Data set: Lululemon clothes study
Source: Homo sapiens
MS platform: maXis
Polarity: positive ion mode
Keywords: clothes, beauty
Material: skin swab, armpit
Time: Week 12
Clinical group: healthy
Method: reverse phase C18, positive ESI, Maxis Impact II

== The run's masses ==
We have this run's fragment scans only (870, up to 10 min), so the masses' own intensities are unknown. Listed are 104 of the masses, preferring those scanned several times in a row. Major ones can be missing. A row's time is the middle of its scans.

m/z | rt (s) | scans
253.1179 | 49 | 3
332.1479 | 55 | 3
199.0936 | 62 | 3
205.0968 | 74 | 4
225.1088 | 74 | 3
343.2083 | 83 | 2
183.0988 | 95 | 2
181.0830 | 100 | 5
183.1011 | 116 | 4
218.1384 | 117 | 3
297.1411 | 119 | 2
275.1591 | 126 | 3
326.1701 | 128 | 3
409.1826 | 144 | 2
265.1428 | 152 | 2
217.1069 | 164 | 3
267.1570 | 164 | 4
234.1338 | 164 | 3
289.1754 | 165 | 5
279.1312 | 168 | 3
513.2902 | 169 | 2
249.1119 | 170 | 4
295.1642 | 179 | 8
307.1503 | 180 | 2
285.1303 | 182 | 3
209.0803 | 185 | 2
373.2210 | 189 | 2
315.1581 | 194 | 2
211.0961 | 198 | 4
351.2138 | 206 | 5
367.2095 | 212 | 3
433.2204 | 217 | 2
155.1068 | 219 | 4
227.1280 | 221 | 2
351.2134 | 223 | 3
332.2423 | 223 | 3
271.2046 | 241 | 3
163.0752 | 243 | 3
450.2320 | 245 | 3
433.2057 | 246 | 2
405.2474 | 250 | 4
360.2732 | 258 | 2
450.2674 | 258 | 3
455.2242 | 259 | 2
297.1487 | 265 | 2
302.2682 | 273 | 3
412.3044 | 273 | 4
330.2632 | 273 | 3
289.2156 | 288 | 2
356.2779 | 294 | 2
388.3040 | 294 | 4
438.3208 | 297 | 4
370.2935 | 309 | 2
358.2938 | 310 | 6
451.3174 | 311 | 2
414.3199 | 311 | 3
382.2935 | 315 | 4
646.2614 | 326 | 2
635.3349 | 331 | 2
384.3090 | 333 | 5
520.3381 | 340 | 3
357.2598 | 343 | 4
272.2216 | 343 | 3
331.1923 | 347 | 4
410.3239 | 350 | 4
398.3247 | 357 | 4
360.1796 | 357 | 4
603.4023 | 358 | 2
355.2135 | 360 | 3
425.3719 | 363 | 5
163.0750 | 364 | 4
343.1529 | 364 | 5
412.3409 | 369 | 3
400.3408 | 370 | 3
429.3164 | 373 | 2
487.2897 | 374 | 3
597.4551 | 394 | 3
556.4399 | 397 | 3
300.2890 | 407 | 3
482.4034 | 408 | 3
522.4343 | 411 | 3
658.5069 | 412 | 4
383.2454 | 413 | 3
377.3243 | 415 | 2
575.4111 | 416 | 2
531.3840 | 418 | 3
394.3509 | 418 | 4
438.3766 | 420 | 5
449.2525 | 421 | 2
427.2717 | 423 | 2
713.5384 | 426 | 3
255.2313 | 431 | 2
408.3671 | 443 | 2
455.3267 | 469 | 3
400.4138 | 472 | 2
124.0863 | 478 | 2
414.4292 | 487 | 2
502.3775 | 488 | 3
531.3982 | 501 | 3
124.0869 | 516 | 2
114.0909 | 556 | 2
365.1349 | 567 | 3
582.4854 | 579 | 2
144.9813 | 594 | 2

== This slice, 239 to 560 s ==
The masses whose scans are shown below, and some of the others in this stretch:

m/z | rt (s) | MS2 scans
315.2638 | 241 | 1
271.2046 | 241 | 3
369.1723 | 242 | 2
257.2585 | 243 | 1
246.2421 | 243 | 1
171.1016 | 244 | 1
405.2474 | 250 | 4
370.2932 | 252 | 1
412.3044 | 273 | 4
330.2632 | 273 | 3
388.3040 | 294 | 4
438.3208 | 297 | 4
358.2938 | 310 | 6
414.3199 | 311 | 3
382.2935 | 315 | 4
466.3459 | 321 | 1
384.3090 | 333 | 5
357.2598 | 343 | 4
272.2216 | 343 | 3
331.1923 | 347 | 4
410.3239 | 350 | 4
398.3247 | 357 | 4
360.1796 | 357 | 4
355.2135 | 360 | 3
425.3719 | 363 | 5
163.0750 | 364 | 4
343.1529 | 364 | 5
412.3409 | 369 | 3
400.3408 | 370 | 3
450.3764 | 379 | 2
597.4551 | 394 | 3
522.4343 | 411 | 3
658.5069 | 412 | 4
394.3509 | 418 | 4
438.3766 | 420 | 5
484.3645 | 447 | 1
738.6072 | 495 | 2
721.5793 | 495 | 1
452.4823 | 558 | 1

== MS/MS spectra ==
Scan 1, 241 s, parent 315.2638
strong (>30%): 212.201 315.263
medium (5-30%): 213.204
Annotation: Tentatively 2-[3-(decanoylamino)propyl-dimethylazaniumyl]acetate, CCCCCCCCCC(=O)NCCC[N+](C)(C)CC(=O)[O-] (C17H34N2O3, [M+H]+). Confidence 0.54.
Assigned peaks: 315.263: C17H35N2O3+ (precursor) | 212.201: C13H26NO+
Possible structures for C17H34N2O3 [M+H]+ (probability): 2-[3-(decanoylamino)propyl-dimethylazaniumyl]acetate, CCCCCCCCCC(=O)NCCC[N+](C)(C)CC(=O)[O-], p=54% | something else, p=46%

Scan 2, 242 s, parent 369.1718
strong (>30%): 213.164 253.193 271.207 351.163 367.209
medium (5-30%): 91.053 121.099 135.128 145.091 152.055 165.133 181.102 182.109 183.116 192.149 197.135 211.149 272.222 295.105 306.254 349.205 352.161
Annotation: Ion formula C19H29O5S+; adduct and structure open. Much of the strong signal is not assigned to this ion.

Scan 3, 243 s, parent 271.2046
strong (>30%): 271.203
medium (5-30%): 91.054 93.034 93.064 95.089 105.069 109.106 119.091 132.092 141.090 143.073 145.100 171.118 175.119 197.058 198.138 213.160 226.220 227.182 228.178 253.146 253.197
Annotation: Ion formula probably C19H27O+.

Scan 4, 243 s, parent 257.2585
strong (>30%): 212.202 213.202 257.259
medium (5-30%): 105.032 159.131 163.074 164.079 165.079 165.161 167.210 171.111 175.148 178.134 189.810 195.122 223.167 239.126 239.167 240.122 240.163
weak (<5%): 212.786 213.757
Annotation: Ion formula C15H33N2O+; adduct and structure open. A better scan would help confirm this.

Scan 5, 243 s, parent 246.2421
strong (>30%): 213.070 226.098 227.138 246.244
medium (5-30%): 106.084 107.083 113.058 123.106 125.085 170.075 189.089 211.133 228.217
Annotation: Ion formula probably C14H32NO2+. A better scan would help confirm this. Much of the strong signal is not assigned to this ion.

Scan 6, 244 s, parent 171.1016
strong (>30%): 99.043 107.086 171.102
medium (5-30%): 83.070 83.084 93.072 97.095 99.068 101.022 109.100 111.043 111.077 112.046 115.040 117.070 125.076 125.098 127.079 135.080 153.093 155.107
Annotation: Likely formula C9H14O3 ([M+H]+, ion C9H15O3+). Confidence 0.78.
Assigned peaks: 171.102: C9H15O3+ (precursor) | 135.080: C9H11O+ | 125.098: C8H13O+ | 117.070: C9H9+ | 115.040: C5H7O3+ | 111.043: C6H7O2+ | 109.100: C8H13+ | 107.086: C8H11+ | 101.022: C4H5O3+ | 99.043: C5H7O2+ | 83.084: C6H11+
Possible structures for C9H14O3 [M+H]+ (probability): CC1CC2OC(=O)CC2C1CO, p=5% | 5-methyl-3-(2-oxobutyl)-dihydrofuran-2-one, CCC(=O)CC1CC(C)OC1=O, p=4% | 8-hydroxy-2,8-dimethyl-6-oxabicyclo[3.2.1]octan-7-one, CC1CCC2OC(=O)C1C2(C)O, p=4% | something else, p=87%

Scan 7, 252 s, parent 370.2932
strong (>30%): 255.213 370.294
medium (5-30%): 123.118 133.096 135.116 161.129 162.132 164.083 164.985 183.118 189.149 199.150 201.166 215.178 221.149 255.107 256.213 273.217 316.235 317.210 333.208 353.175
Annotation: Fragments with one fitting formula: 123.118 C9H15+.

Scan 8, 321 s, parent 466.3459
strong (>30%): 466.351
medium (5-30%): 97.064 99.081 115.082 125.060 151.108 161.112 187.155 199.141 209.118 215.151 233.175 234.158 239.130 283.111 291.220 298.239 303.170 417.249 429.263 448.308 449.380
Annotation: Ion formula probably C24H49O8+. What was isolated is the M+1 isotope of that ion.

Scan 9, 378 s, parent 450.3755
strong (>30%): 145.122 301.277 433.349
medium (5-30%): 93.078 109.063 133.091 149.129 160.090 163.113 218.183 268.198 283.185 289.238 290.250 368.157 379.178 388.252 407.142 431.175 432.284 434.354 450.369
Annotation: Losses from the precursor: NH3 to 433.349.

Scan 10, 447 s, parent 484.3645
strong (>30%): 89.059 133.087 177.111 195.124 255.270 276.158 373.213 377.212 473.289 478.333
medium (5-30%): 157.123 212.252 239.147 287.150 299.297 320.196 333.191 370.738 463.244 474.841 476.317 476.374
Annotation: Fragments with one fitting formula: 89.059 C4H9O2+.

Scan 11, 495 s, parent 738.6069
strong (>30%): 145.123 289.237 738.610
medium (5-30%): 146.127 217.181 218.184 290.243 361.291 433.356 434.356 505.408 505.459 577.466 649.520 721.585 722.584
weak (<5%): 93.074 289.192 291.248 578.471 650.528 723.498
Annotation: Ion formula probably C40H84NO10+. Confidence 0.53.
Assigned peaks: 738.610: C40H84NO10+ (precursor) | 722.584: C39H80NO10+ | 721.585: C40H81O10+ | 650.528: C35H72NO9+ | 649.520: C36H73O9+ | 577.466: C32H65O8+ | 505.408: C28H57O7+ | 433.356: C24H49O6+ | 289.237: C16H33O4+ | 217.181: C12H25O3+ | 145.123: C8H17O2+
Possible structures for C40H80O10 [M+NH4]+ (probability): 1,6,11,16,21,26,31,36,41,46-decaoxacyclopentacontane, C1CCOCCCCOCCCCOCCCCOCCCCOCCCCOCCCCOCCCCOCCCCOCCCCOC1, p=48% | something else, p=52%

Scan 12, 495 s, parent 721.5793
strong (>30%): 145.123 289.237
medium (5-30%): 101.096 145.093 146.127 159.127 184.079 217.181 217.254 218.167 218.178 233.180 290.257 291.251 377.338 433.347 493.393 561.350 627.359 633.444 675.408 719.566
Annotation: Ion formula probably C40H81O10+. Confidence 0.60.
Assigned peaks: 377.338: C25H45O2+ | 291.251: C16H35O4+ | 289.237: C16H33O4+ | 217.181: C12H25O3+ | 145.123: C8H17O2+ | 101.096: C6H13O+

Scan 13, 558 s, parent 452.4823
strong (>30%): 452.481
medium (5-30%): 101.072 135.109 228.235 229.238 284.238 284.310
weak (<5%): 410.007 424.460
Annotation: Ion formula probably C30H62NO+.

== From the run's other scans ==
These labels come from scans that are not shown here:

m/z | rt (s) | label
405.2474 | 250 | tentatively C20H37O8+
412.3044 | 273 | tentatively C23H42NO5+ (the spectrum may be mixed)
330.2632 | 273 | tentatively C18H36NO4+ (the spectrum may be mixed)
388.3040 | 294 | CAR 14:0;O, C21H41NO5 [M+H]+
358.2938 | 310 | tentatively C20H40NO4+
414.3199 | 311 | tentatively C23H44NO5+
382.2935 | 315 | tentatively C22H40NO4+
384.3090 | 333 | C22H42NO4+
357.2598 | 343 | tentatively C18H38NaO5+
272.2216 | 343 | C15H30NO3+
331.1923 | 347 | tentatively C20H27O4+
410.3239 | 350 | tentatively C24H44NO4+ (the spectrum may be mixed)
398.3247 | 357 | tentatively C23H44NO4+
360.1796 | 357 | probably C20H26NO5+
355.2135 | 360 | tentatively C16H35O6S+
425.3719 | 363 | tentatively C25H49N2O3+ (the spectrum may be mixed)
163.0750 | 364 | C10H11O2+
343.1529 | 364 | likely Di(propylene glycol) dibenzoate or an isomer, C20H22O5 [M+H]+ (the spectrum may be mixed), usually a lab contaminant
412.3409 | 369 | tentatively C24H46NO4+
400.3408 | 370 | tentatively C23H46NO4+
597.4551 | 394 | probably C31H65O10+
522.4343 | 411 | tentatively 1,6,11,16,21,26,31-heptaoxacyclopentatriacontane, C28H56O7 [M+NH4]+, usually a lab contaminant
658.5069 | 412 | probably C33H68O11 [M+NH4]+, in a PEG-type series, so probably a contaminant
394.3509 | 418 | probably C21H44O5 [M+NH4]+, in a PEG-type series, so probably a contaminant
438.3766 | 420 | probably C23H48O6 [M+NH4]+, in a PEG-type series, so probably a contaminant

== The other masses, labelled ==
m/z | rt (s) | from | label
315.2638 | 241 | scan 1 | tentatively 2-[3-(decanoylamino)propyl-dimethylazaniumyl]acetate, C17H34N2O3 [M+H]+, usually a lab contaminant
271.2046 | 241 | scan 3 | tentatively C19H27O+
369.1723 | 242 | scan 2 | probably C19H29O5S+ (the spectrum may be mixed)
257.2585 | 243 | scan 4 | probably C15H33N2O+
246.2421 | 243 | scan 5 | tentatively C14H32NO2+ (the spectrum may be mixed)
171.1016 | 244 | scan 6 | probably C9H14O3 [M+H]+
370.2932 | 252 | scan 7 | no label
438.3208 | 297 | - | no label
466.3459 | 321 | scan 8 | perhaps an isotope peak of C24H49O8+
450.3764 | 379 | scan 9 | no label
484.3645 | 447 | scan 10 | no label
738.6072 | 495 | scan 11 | tentatively C40H84NO10+
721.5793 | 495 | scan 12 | tentatively C40H81O10+
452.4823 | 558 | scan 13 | tentatively C30H62NO+